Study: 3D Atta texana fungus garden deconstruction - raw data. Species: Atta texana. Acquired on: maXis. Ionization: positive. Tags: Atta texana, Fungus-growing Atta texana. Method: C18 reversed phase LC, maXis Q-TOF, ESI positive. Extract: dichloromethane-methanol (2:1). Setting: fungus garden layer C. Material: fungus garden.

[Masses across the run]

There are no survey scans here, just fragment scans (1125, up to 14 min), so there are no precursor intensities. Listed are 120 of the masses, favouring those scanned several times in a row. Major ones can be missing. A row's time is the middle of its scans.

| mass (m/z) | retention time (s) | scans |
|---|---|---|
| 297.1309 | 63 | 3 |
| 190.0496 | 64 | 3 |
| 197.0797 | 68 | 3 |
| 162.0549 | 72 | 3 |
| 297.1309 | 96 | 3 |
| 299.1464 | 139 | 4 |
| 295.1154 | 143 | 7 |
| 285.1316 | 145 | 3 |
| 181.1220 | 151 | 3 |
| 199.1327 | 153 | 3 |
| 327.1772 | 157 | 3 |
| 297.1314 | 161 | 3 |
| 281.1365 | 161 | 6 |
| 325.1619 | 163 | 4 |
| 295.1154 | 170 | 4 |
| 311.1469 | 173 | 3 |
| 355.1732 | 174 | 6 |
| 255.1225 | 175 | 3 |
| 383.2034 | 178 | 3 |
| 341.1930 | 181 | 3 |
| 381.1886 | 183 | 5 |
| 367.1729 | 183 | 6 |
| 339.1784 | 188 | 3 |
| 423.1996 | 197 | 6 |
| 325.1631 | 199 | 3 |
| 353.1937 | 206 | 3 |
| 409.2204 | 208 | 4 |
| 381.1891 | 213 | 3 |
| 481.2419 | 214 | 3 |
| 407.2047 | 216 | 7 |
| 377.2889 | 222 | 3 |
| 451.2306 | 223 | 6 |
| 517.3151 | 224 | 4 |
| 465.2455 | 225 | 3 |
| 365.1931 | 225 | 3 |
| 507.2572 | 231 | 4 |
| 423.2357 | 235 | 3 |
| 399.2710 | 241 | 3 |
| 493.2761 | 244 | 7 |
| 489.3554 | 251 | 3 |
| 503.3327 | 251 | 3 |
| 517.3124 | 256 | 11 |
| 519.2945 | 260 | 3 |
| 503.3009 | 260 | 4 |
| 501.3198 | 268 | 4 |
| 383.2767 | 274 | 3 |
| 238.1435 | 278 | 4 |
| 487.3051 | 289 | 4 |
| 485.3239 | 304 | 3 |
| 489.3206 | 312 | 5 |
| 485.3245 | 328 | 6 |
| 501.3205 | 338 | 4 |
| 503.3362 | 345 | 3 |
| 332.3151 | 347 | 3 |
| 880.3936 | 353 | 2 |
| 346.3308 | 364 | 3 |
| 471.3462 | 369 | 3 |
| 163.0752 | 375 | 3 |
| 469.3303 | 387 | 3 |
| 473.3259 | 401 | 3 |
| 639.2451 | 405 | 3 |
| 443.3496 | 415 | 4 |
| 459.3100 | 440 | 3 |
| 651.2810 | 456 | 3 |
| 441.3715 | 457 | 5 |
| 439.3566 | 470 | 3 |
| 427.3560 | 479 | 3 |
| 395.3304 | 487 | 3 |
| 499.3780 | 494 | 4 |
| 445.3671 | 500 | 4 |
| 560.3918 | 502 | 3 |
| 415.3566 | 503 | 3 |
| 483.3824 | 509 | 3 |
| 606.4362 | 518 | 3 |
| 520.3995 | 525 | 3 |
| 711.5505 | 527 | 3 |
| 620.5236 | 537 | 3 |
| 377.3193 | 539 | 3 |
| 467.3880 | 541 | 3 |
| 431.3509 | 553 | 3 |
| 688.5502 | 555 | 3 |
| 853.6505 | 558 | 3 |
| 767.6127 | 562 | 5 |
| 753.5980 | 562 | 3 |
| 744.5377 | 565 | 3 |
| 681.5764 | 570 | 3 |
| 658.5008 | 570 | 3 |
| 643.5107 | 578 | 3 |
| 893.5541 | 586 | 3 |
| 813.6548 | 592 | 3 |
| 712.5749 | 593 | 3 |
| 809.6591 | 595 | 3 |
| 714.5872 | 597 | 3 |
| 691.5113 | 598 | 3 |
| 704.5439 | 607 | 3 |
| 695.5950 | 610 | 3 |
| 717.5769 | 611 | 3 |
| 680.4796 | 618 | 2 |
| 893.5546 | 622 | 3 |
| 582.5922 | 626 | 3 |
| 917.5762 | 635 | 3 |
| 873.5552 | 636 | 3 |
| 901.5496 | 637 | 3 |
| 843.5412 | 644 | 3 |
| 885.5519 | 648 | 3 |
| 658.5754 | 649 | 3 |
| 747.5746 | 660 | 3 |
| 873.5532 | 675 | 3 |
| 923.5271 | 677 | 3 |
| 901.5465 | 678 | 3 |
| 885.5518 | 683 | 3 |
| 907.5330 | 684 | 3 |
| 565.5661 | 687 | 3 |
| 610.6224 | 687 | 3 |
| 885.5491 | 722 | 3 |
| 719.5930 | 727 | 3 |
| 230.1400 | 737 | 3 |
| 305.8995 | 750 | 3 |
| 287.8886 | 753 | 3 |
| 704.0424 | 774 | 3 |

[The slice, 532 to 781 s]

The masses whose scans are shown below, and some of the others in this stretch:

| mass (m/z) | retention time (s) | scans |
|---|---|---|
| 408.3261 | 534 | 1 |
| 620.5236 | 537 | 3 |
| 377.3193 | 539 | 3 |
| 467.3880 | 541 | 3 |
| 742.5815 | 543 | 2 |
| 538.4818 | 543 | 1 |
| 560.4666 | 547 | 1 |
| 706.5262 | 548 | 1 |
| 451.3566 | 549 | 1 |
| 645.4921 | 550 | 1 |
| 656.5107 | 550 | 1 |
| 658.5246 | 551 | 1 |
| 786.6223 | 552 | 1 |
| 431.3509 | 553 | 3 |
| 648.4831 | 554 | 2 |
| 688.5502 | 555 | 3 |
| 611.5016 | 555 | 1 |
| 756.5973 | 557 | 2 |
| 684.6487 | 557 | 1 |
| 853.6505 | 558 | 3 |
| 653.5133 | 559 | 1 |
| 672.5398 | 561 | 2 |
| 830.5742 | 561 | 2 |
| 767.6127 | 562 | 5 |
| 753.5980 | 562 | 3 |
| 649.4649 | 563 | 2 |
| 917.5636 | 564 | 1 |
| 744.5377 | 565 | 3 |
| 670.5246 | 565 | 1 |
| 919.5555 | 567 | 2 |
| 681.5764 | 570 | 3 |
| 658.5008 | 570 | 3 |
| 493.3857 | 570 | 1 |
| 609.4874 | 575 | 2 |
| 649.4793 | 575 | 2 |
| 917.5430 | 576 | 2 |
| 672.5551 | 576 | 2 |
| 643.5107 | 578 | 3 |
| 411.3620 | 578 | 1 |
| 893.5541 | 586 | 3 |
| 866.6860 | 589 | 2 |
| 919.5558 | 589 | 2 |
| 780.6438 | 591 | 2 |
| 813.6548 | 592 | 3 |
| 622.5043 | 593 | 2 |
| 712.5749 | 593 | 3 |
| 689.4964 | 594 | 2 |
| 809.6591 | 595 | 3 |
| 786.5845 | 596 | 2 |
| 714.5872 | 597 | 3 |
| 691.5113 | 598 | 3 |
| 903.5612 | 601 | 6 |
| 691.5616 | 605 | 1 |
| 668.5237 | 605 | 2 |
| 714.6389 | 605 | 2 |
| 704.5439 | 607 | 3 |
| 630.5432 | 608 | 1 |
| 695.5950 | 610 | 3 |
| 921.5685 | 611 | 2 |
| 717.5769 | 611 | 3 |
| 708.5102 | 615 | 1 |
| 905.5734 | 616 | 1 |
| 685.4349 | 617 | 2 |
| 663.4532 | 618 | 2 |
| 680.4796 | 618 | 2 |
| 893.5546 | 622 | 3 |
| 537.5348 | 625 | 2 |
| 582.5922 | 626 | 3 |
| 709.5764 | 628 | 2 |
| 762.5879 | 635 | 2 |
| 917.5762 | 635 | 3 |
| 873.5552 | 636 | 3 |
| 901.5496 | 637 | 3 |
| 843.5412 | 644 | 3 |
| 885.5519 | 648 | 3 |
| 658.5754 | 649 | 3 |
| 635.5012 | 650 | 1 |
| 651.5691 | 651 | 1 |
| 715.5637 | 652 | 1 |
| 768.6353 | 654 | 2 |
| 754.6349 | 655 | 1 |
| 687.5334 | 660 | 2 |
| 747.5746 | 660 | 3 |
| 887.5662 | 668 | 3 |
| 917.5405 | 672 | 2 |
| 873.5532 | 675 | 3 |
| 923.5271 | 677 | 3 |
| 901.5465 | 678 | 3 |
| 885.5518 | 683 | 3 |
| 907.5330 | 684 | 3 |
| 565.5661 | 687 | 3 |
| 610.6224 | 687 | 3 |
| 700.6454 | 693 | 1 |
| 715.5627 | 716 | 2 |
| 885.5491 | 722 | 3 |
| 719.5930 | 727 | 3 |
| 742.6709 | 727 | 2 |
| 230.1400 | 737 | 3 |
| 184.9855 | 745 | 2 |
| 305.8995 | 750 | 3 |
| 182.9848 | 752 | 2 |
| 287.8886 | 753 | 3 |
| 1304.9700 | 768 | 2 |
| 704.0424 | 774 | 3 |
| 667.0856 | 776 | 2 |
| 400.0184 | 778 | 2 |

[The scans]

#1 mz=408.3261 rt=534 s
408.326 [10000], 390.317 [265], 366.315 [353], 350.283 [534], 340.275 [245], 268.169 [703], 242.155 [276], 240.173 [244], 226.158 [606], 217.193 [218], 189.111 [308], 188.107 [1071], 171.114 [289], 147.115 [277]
Neutral losses: C2H2O to 366.315. Candidate ion formulas, none certain: C28H42NO+ 0.94. If right, neutral C28H41NO, [M+H]+. Assuming C28H42NO+: fragment formulas: 366.315 C26H40N+, 350.283 C25H36N+, 268.169 C18H22NO+, 242.155 C16H20NO+, 240.173 C17H22N+, 226.158 C16H20N+, 188.107 C12H14NO+. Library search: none.

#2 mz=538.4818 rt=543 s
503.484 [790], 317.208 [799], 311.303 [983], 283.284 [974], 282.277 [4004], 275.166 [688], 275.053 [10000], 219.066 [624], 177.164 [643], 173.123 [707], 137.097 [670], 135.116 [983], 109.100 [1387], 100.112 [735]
Best ion formula, uncertain: C33H64NO4+. Some main peaks are unassigned, so the spectrum may be mixed.

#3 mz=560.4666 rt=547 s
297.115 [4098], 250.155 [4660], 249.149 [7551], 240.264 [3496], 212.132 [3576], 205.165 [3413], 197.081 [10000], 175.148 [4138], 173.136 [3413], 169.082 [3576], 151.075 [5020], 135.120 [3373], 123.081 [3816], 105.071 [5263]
Best ion formula, uncertain: C35H62NO4+.

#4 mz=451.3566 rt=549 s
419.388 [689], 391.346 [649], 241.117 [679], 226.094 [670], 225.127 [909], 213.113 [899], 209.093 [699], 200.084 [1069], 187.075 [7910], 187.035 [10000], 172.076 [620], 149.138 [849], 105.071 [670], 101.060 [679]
Best ion formula, uncertain: C31H47O2+. Some main peaks are unassigned, so the spectrum may be mixed.

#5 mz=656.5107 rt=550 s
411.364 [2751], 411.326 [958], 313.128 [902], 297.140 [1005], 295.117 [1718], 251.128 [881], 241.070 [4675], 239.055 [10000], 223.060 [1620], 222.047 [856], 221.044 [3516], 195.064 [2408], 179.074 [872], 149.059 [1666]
Best ion formula, uncertain: C37H70NO8+.
Fragment ions:
149.059 C9H9O2+
221.044 C11H9O5+
223.060 C11H11O5+
239.055 C11H11O6+
241.070 C11H13O6+
251.128 C14H19O4+
295.117 C15H19O6+
313.128 C15H21O7+

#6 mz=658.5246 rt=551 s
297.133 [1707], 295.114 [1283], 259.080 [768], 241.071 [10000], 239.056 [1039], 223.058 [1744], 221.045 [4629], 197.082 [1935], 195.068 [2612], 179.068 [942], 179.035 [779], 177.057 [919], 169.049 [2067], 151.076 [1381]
Best ion formula, uncertain: C37H72NO8+.
Fragment ions:
169.049 C8H9O4+
195.068 C13H9NO+•
221.045 C11H9O5+
239.056 C11H11O6+
241.071 C11H13O6+
259.080 C11H15O7+
297.133 C15H21O6+

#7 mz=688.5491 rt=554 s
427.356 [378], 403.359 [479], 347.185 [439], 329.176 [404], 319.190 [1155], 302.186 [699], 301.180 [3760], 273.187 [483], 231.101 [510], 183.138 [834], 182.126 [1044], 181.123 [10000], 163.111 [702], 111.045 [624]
Best ion formula, uncertain: C42H74NO6+. This scan alone may not settle the call.
Fragment ions:
163.111 C11H15O+
181.123 C11H17O2+
183.138 C11H19O2+
231.101 C14H15O3+
301.180 C19H25O3+
319.190 C19H27O4+
329.176 C20H25O4+
347.185 C20H27O5+

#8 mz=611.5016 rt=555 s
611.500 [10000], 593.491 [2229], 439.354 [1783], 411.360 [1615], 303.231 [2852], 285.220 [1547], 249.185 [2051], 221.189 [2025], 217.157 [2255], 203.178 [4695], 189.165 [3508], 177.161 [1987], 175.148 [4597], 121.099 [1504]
Ion formula C40H67O4+; adduct and structure open. This scan alone may not settle the call.
Fragment ions:
175.148 C13H19+
203.178 C15H23+
221.189 C15H25O+
249.185 C16H25O2+
285.220 C20H29O+
303.231 C20H31O2+
411.360 C29H47O+
439.354 C30H47O2+
593.491 C40H65O3+ (H2O lost)
611.500 C40H67O4+ precursor

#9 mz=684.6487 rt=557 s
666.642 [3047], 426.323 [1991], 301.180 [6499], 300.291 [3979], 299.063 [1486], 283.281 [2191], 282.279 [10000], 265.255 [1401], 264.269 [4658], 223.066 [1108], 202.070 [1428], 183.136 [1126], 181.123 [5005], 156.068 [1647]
Ion C42H86NO5+, likely [M+H]+ of C42H85NO5; structure open.

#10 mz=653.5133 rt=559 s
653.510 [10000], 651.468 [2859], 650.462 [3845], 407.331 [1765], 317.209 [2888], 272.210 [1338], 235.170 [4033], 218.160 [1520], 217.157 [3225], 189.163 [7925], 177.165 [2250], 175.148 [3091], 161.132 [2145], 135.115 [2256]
Ion C42H69O5+, likely [M+H]+ of C42H68O5; structure open.

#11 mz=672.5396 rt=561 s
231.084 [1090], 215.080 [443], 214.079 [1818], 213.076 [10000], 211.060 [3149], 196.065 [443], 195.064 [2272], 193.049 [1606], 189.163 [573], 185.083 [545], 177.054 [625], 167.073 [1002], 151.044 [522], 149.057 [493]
Best ion formula, uncertain: C38H74NO8+.
Fragment ions:
167.073 C12H9N+•
177.054 C10H9O3+
189.163 C14H21+
193.049 C10H9O4+
211.060 C10H11O5+
213.076 C10H13O5+

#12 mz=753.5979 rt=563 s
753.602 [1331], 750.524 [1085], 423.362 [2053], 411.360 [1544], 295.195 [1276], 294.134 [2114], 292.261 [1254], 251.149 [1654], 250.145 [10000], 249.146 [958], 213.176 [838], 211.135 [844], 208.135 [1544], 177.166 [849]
Probably HexCer 37:4;O2, C43H77NO8, as [M+NH4]+. This scan alone may not settle the call.
Fragment ions:
250.145 C17H18N2+•
294.134 C15H20NO5+
411.360 C24H47N2O3+
753.602 C43H81N2O8+ precursor

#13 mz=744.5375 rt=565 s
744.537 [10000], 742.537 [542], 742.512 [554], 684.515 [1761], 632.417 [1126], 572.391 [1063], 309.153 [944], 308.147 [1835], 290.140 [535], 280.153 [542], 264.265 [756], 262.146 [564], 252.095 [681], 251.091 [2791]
Neutral losses: C2H4O2 to 684.515. Formula: undetermined. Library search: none.

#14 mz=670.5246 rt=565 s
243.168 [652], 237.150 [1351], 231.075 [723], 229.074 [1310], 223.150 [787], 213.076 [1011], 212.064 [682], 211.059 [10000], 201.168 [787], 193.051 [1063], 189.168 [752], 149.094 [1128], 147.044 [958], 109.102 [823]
Best ion formula, uncertain: C38H72NO8+. This scan alone may not settle the call.
Candidates for C38H68O8 [M+NH4]+, with the chance of each:
CCCCCCCCCCCCC(O)C1CCC(C(O)CCC2CC(CCCCCC(O)CC3=CC(C)OC3=O)OC(C)(C)O2)O1 0.10
CCCCCCCCCCCCC(O)C1CCC(C(O)CCCC2OC(C)(C)OC2CCCCCC(O)CC2=CC(C)OC2=O)O1 0.09
CCCCCCCCCCCCCCC(O)C1CC(O)C(C2CCC(CCCCCC(O)CC3=CC(C)OC3=O)OC(C)(C)O2)O1 0.03
CCCCCCCCCCCCC1OC(C)(C)OC1CCC(O)C1CCC(CC(O)CCCCCC(O)CC2=CC(C)OC2=O)O1 0.03
CCCCCCCCCCCCC(O)C1CCC(C(O)CCC(O)C2CCC(CCCCCCC(O)CC3=CC(C)OC3=O)O2)O1 0.03
not listed 0.72
Fragment ions:
147.044 C9H7O2+
211.059 C10H11O5+
213.076 C10H13O5+
229.074 C13H11NO3+•

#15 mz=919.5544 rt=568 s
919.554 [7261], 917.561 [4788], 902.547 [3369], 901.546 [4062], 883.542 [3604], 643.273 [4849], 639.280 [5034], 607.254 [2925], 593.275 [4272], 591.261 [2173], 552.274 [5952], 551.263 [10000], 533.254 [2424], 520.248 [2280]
Ion C55H75N4O8+, likely [M+H]+ of C55H74N4O8; structure open. This scan alone may not settle the call.
Fragment ions:
520.248 C34H34NO4+
552.274 C35H38NO5+
591.261 C35H35N4O5+
593.275 C35H37N4O5+
607.254 C35H35N4O6+
639.280 C36H39N4O7+
643.273 C35H39N4O8+
901.546 C55H73N4O7+ (H2O lost)
919.554 C55H75N4O8+ precursor

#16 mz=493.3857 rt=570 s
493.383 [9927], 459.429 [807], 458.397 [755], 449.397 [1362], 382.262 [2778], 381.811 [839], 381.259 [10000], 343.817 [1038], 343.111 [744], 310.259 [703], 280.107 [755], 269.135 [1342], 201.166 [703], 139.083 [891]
Neutral losses: CO2 to 449.397. Formula: undetermined. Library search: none.

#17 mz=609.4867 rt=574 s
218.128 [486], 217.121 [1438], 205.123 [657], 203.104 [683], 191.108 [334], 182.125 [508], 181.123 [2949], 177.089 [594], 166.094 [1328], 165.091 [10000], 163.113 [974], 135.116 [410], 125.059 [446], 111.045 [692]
Best ion formula, uncertain: C40H65O4+.
Fragment ions:
125.059 C7H9O2+
135.116 C10H15+
165.091 C10H13O2+
181.123 C11H17O2+
205.123 C13H17O2+
217.121 C14H17O2+

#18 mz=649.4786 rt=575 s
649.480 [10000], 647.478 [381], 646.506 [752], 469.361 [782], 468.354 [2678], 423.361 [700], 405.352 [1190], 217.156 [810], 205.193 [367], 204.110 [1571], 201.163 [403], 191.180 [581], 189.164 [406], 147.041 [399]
Formula: undetermined. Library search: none.

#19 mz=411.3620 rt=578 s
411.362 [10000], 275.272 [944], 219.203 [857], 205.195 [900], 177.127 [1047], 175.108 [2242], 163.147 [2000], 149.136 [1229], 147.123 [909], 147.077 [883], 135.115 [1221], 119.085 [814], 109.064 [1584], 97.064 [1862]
Best ion formula, uncertain: C29H47O+.

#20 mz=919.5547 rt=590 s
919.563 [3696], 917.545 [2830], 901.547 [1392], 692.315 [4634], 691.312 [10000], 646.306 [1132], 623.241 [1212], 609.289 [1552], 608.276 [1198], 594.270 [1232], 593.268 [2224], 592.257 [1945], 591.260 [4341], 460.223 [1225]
Best ion formula, uncertain: C55H75N4O8+. This scan alone may not settle the call.
Fragment ions:
460.223 C27H30N3O4+
591.260 C35H35N4O5+
592.257 C36H36N2O6+•
608.276 C36H38N3O6+
609.289 C32H41N4O8+
623.241 C36H35N2O8+
646.306 C40H42N2O6+•
691.312 C40H43N4O7+
901.547 C55H73N4O7+ (H2O lost)
919.563 C55H75N4O8+ precursor

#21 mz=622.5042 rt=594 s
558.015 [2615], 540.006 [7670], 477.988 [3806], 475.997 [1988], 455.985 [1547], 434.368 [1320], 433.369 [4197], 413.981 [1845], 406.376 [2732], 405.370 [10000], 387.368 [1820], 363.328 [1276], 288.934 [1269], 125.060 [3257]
Best ion formula, uncertain: C37H68NO6+. This scan alone may not settle the call.

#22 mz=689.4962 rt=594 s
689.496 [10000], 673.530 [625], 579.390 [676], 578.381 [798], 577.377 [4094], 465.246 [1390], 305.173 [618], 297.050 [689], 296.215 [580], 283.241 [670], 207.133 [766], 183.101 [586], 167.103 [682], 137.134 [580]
Formula: undetermined. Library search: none.

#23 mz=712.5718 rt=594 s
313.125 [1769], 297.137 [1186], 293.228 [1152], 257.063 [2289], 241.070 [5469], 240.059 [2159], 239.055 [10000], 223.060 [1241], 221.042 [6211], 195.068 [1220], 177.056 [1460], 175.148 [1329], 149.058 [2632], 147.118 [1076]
Formula: undetermined. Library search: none.

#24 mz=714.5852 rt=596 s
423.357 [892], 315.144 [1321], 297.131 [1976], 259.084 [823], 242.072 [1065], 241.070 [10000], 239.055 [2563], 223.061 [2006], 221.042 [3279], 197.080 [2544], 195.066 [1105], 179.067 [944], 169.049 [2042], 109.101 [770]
Small ions: 109.101 C8H13+. Formula: undetermined. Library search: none.

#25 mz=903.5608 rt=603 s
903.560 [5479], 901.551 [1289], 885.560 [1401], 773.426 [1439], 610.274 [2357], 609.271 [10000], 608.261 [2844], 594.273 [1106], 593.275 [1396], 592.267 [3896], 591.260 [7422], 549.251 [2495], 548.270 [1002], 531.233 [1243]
Ion C55H75N4O7+, likely [M+H]+ of C55H74N4O7; structure open. Likely class: Tetrapyrroles and derivatives.
Fragment ions:
549.251 C33H33N4O4+
591.260 C35H35N4O5+
592.267 C37H38NO6+
593.275 C35H37N4O5+
608.261 C37H38NO7+
609.271 C35H37N4O6+
773.426 C47H57N4O6+
903.560 C55H75N4O7+ precursor

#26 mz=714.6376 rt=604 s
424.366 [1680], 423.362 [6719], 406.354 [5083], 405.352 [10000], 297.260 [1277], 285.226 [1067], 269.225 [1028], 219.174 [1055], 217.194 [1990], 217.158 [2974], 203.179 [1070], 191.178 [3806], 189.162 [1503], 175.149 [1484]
Ion C46H84NO4+, likely [M+NH4]+ of C46H80O4; structure open. Some main peaks are unassigned, so the spectrum may be mixed.

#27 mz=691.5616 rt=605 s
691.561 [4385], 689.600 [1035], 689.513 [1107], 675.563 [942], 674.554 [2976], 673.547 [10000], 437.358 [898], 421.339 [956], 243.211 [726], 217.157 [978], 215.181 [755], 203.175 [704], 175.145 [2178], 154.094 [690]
Likely inorganic or metal-containing ion. This scan alone may not settle the call.

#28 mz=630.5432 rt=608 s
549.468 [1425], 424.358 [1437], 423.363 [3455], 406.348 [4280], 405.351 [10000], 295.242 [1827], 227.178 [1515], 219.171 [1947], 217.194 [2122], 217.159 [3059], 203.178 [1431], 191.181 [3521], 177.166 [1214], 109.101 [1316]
Small ions: 109.101 C8H13+. Formula: undetermined. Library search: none.

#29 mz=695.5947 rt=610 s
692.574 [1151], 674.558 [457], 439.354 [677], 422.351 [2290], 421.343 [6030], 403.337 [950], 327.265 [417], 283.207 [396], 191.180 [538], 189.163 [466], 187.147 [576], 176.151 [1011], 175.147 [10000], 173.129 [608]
Best ion formula, uncertain: C46H79O4+. This scan alone may not settle the call.

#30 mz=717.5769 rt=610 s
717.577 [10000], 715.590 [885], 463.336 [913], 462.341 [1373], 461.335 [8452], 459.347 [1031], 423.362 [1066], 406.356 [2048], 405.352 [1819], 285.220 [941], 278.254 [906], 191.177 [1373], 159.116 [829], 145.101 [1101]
Best ion formula, uncertain: C46H78NaO4+. Another ion of the same compound would help confirm this.

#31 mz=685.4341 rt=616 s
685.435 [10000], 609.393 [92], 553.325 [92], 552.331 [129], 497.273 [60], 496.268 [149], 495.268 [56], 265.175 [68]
Best ion formula, uncertain: C42H63NaO4P+. Another ion of the same compound would help confirm this.

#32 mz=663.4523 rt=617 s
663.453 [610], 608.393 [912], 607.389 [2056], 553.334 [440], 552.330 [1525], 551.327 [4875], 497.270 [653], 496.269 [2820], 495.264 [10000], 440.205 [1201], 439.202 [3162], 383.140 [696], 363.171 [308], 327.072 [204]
Level 2: Tris(2,4-di-tert-butylphenyl)phosphate | C42H63O4P | [M+H]+ | CC(C)(C)c1ccc(OP(=O)(Oc2ccc(C(C)(C)C)cc2C(C)(C)C)Oc2ccc(C(C)(C)C)cc2C(C)(C)C)c(C(C)(C)C)c1. Belongs to Organic phosphoric acids and derivatives.
Fragment ions:
383.140 C22H24O4P+
439.202 C26H32O4P+
495.264 C30H40O4P+
551.327 C34H48O4P+
607.389 C38H56O4P+ (C4H8 lost)
663.453 C42H64O4P+ precursor

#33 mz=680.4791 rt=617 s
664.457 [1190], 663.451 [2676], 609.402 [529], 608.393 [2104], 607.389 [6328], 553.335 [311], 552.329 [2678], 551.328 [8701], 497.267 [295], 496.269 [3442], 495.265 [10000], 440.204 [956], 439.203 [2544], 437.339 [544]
Elutes with scan 32, and the two masses fit one molecule, C42H63O4P, as [M+H]+ there and [M+NH4]+ here. [M+NH4]+ of C42H63O4P, probably Tris(2,4-di-tert-butylphenyl)phosphate, CC(C)(C)c1ccc(OP(=O)(Oc2ccc(C(C)(C)C)cc2C(C)(C)C)Oc2ccc(C(C)(C)C)cc2C(C)(C)C)c(C(C)(C)C)c1. Likely class: Organic phosphoric acids and derivatives.
Candidates for C42H63O4P [M+NH4]+, with the chance of each:
Tris(2,4-di-tert-butylphenyl)phosphate, CC(C)(C)c1ccc(OP(=O)(Oc2ccc(C(C)(C)C)cc2C(C)(C)C)Oc2ccc(C(C)(C)C)cc2C(C)(C)C)c(C(C)(C)C)c1 0.80
not listed 0.20
Fragment ions:
439.203 C26H32O4P+
495.265 C30H40O4P+
551.328 C34H48O4P+
607.389 C38H56O4P+ (C4H11N lost)
663.451 C42H64O4P+ (NH3 lost)

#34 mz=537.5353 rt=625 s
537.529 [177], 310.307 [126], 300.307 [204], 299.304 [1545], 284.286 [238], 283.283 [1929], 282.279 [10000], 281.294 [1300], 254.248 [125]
Tentatively N-[2-(hexadecanoylamino)ethyl]hexadecanamide, CCCCCCCCCCCCCCCC(=O)NCCNC(=O)CCCCCCCCCCCCCCC or a related isomer (C34H68N2O2, [M+H]+). Likely class: Fatty Acyls.
Fragment ions:
281.294 C18H37N2+
282.279 C18H36NO+
299.304 C18H39N2O+
537.529 C34H69N2O2+ precursor

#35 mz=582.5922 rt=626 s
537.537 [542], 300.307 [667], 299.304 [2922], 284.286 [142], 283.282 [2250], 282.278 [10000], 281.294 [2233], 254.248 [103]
Ion C36H76N3O2+, likely [M+NH4]+ of C36H72N2O2; structure open.
Candidates for C36H72N2O2 [M+NH4]+, with the chance of each:
N-[2-(hexadecanoylamino)ethyl]octadecanamide, CCCCCCCCCCCCCCCCCC(=O)NCCNC(=O)CCCCCCCCCCCCCCC 0.48
not listed 0.52
Fragment ions:
281.294 C18H37N2+
282.278 C18H36NO+
299.304 C18H39N2O+
537.537 C34H69N2O2+ (C2H7N lost)

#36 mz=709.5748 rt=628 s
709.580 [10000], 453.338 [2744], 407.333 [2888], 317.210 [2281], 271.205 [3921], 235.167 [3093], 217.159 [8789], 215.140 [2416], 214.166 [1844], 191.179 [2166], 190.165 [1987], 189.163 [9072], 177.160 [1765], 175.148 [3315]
Best ion formula, uncertain: C46H77O5+.

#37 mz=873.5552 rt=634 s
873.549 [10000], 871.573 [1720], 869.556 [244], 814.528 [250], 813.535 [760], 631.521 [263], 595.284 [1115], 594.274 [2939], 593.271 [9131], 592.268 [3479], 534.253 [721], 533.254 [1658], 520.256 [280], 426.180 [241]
Likely siloxane background ion. This scan alone may not settle the call.

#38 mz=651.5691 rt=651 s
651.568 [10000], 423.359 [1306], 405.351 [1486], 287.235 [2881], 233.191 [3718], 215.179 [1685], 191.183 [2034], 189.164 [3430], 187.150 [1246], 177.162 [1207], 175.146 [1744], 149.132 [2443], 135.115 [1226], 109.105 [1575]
Best ion formula, uncertain: C44H75O3+.

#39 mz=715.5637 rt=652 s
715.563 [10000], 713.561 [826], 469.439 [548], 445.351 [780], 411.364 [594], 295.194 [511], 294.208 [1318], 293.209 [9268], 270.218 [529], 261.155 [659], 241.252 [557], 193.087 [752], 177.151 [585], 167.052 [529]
Best ion formula, uncertain: C46H76NaO4+. This scan alone may not settle the call.
Fragment ions:
241.252 C16H33O+
293.209 C16H30NaO3+
411.364 C29H47O+

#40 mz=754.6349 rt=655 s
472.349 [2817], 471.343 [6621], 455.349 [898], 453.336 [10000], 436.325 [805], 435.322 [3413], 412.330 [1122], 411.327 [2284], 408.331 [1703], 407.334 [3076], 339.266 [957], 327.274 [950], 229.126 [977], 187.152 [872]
Ion C48H84NO5+, likely [M+NH4]+ of C48H80O5; structure open.

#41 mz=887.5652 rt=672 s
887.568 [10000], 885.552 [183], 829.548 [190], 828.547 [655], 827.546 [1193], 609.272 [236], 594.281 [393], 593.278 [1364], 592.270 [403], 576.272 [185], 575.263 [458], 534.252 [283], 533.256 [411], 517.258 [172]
Best ion formula, uncertain: C55H75N4O6+. Likely class: Tetrapyrroles and derivatives. This scan alone may not settle the call.
Candidates for C55H74N4O6 [M+H]+, with the chance of each:
Bacteriochlorophyll B, CC=C1c2cc3[nH]c4c(c3C)C(=O)C(C(=O)OC)c4c3nc(cc4[nH]c(cc(n2)C1C)c(C(C)=O)c4C)C(C)C3CCC(=O)OCC=C(C)CCCC(C)CCCC(C)CCCC(C)C 0.06
C=Cc1c(C)c2cc3nc(c4c5[nH]c(cc6nc(cc1[nH]2)C(=CO)C6CC)c(C)c5C(=O)C4C(=O)OC)C(CCC(=O)OCC=C(C)CCCC(C)CCCC(C)CCCC(C)C)C3C 0.05
C=Cc1c(=CO)c2cc3nc(c4c5nc(cc6[nH]c(cc1[nH]2)c(C)c6CC)=C(C)C5=C(O)C4C(=O)OC)C(CCC(=O)OCC=C(C)CCCC(C)CCCC(C)CCCC(C)C)C3C 0.04
C=Cc1c(C)c2cc3nc(c4c5[nH]c(cc6nc(cc1[nH]2)C(CO)=C6CC)c(C)c5C(O)=C4C(=O)OC)C(CCC(=O)OCC=C(C)CCCC(C)CCCC(C)CCCC(C)C)C3C 0.04
not listed 0.81
Fragment ions:
533.256 C33H33N4O3+
534.252 C34H34N2O4+•
575.263 C35H35N4O4+
576.272 C37H38NO5+
592.270 C37H38NO6+
593.278 C35H37N4O5+
609.272 C35H37N4O6+
827.546 C53H71N4O4+ (C2H4O2 lost)
828.547 C54H72N2O5+•
887.568 C55H75N4O6+ precursor

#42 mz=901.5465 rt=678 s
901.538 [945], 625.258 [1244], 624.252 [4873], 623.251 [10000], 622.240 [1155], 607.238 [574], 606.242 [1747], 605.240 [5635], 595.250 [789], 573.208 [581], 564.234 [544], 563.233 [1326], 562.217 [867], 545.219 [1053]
Tentatively C=CC1=C(C)C2=NC1=CC1=NC(=C(CC)C1=CO)C=c1[nH]c3c(c1C)C(=O)C(O)(C(=O)OC)C=3C1=NC(=C2)C(C)C1CCC(=O)OCC=C(C)CCCC(C)CCCC(C)CCCC(C)C or a related isomer (C55H72N4O7, [M+H]+).
Fragment ions:
545.219 C33H29N4O4+
605.240 C35H33N4O6+
622.240 C35H34N4O7+•
623.251 C35H35N4O7+
901.538 C55H73N4O7+ precursor

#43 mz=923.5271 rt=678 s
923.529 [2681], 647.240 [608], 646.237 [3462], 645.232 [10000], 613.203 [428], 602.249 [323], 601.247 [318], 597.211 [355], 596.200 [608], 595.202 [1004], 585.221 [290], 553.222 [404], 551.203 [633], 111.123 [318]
Elutes with scan 42, and the two masses fit one molecule, C55H72N4O7, as [M+H]+ there and [M+Na]+ here. That would make the ion C55H72N4NaO7+.
Fragment ions:
613.203 C34H30N4NaO6+
923.529 C55H72N4NaO7+ precursor

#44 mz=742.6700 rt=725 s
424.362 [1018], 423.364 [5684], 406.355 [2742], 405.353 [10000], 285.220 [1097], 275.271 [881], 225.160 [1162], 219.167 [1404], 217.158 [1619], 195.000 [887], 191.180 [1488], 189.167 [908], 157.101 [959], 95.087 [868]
Ion C48H88NO4+, likely [M+NH4]+ of C48H84O4; structure open.
Candidates for C48H84O4 [M+NH4]+, with the chance of each:
CCCCCCCCCCCCCCCCCC(=O)OC1CCC2(C)C(CCC3(C)C2CCC2C4C(C)C(C)=CC(O)C4(C)C(O)CC23C)C1(C)C 0.10
C=C(C)C1CCC2(C)CC(O)C3(C)C(CCC4C5(C)CCC(OC(=O)CCCCCCCCCCCCCCCCC)C(C)(C)C5CC(O)C43C)C12 0.08
CCCCCCCCCCCCCCCCCC(=O)OC1CCC2(C)C(CCC3(C)C2CCC2C4C(C)C(CO)=CCC4(C)C(O)CC23C)C1(C)C 0.06
C=C(C)C1CCC2(CO)C(O)CC3(C)C(CCC4C5(C)CCC(OC(=O)CCCCCCCCCCCCCCCCC)C(C)(C)C5CCC43C)C12 0.04
not listed 0.72
Fragment ions:
157.101 C12H13+
191.180 C14H23+
217.158 C15H21O+
285.220 C20H29O+
405.353 C30H45+

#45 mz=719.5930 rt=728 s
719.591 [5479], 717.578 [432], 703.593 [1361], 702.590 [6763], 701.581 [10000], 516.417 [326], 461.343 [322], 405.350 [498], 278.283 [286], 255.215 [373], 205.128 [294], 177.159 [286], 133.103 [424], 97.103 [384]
Ion C46H80NaO4+, likely [M+Na]+ of C46H80O4; structure open.
Fragment ions:
701.581 C46H78NaO3+ (H2O lost)
702.590 C46H79NaO3+•
719.591 C46H80NaO4+ precursor

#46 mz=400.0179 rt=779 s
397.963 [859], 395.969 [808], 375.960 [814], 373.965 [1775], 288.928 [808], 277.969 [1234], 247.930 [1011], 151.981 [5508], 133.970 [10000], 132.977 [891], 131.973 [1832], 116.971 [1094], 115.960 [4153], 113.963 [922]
Likely inorganic or metal-containing ion.

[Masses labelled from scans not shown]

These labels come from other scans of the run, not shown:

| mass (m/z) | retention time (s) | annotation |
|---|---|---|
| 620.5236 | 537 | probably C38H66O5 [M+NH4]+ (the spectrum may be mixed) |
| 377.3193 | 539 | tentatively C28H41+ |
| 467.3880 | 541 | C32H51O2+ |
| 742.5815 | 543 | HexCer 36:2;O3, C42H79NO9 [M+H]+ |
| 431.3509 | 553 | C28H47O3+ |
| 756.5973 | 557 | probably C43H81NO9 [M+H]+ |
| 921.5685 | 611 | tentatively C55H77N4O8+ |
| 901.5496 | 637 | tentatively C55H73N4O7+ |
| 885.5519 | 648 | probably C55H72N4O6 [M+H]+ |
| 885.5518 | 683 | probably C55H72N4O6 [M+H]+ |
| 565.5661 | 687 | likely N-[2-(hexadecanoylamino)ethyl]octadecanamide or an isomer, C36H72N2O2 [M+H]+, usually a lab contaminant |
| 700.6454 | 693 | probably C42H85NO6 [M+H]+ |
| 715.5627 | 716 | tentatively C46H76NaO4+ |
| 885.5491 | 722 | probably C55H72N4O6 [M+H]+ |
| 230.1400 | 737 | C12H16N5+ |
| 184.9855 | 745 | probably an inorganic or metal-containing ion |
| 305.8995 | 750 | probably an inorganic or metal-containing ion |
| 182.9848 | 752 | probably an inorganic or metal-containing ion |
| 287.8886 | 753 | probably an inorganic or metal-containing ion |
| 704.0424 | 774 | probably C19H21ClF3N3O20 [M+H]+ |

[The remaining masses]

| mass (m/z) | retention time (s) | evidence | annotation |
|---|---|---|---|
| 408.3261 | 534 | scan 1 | unlabelled |
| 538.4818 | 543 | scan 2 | tentatively C33H64NO4+ (the spectrum may be mixed) |
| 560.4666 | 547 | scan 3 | tentatively C35H62NO4+ |
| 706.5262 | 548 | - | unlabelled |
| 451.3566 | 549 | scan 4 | tentatively C31H47O2+ (the spectrum may be mixed) |
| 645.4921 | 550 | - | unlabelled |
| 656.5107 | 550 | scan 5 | tentatively C37H70NO8+ |
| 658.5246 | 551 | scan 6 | tentatively C37H72NO8+ |
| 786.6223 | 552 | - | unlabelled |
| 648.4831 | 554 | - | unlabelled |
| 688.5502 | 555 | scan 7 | tentatively C42H74NO6+ |
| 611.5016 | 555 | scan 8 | probably C40H67O4+ |
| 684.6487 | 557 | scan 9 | probably C42H85NO5 [M+H]+ |
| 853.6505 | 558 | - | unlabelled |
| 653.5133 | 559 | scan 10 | probably C42H68O5 [M+H]+ |
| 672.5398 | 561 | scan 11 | tentatively C38H74NO8+ |
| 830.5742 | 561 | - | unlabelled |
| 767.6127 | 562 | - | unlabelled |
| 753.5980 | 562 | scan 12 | likely HexCer 37:4;O2, C43H77NO8 [M+NH4]+ |
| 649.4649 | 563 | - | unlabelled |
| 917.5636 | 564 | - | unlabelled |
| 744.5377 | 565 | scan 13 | unlabelled |
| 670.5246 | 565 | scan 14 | tentatively C38H72NO8+ |
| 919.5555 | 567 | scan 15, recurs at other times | probably C55H74N4O8 [M+H]+ (perhaps background, or a peak's tail) |
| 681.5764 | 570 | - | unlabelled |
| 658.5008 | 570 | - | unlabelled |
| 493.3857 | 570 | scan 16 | unlabelled |
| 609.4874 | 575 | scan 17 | tentatively C40H65O4+ |
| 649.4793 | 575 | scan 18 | unlabelled |
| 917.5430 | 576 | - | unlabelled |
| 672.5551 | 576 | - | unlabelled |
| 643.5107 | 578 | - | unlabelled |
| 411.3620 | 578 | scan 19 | tentatively C29H47O+ |
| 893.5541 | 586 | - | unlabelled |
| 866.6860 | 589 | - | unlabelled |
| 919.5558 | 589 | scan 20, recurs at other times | tentatively C55H75N4O8+ (perhaps background, or a peak's tail) |
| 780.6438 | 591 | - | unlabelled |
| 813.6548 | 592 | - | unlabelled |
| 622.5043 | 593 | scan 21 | tentatively C37H68NO6+ |
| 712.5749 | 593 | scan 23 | unlabelled |
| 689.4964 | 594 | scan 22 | unlabelled |
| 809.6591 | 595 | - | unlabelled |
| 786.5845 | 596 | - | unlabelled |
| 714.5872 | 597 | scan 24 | unlabelled |
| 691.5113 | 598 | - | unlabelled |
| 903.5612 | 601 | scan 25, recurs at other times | probably C55H74N4O7 [M+H]+ (perhaps background, or a peak's tail) |
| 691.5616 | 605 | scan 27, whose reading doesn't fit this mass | unlabelled |
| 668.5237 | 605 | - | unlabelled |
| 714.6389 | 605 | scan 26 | probably C46H80O4 [M+NH4]+ (the spectrum may be mixed) |
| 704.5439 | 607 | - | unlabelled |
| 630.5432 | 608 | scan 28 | unlabelled |
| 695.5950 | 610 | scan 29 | tentatively C46H79O4+ |
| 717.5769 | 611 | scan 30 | tentatively C46H78NaO4+ |
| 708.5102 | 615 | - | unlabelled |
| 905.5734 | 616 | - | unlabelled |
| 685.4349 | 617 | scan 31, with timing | probably [M+Na]+ of the molecule that gives 663.4532 (putatively Tris(2,4-di-tert-butylphenyl)phosphate), usually a lab contaminant |
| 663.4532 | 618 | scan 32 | putatively Tris(2,4-di-tert-butylphenyl)phosphate, C42H63O4P [M+H]+, usually a lab contaminant |
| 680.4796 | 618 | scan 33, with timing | probably [M+NH4]+ of the molecule that gives 663.4532 (putatively Tris(2,4-di-tert-butylphenyl)phosphate), usually a lab contaminant |
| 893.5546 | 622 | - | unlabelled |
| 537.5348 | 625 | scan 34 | tentatively N-[2-(hexadecanoylamino)ethyl]hexadecanamide or an isomer, C34H68N2O2 [M+H]+, usually a lab contaminant |
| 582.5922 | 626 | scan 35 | probably C36H72N2O2 [M+NH4]+ |
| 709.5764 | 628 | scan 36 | tentatively C46H77O5+ |
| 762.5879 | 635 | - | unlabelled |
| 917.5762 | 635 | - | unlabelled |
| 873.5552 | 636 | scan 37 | probably a siloxane background ion |
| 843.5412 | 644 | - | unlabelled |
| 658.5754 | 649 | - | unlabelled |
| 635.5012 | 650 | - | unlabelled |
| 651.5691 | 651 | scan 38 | tentatively C44H75O3+ |
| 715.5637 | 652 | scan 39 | tentatively C46H76NaO4+ |
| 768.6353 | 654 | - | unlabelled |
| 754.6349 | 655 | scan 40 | probably C48H80O5 [M+NH4]+ |
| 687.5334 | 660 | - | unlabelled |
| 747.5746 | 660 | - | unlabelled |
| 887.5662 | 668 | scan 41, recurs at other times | tentatively C55H75N4O6+ (perhaps background, or a peak's tail) |
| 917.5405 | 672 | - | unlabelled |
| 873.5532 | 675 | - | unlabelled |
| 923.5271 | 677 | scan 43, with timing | probably [M+Na]+ of the molecule that gives 901.5465 (C55H72N4O7) |
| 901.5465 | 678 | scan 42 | tentatively C=CC1=C(C)C2=NC1=CC1=NC(=C(CC)C1=CO)C=c1[nH]c3c(c1C)C(=O)C(O)(C(=O)OC)C=3C1=NC(=C2)C(C)C1CCC(=O)OCC=C(C)CCCC(C)CCCC(C)CCCC(C)C or an isomer, C55H72N4O7 [M+H]+ |
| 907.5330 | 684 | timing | probably [M+Na]+ of the molecule that gives 885.5518 (C55H72N4O6) |
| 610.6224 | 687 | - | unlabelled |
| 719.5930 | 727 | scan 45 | probably C46H80O4 [M+Na]+ |
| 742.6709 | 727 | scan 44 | probably C48H84O4 [M+NH4]+ |
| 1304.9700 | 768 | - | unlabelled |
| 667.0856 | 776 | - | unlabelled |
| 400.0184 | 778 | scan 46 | probably an inorganic or metal-containing ion |

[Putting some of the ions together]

- At 618 s, 3 masses probably come from one molecule, putatively Tris(2,4-di-tert-butylphenyl)phosphate (C42H63O4P), usually a lab contaminant: 663.4532 [M+H]+, 685.4349 [M+Na]+ and 680.4796 [M+NH4]+.
- At 678 s, 2 masses probably come from one molecule, tentatively C=CC1=C(C)C2=NC1=CC1=NC(=C(CC)C1=CO)C=c1[nH]c3c(c1C)C(=O)C(O)(C(=O)OC)C=3C1=NC(=C2)C(C)C1CCC(=O)OCC=C(C)CCCC(C)CCCC(C)CCCC(C)C or an isomer (C55H72N4O7): 901.5465 [M+H]+ and 923.5271 [M+Na]+.
- At 683 s, 2 masses probably come from one molecule, C55H72N4O6: 885.5518 [M+H]+ and 907.5330 [M+Na]+.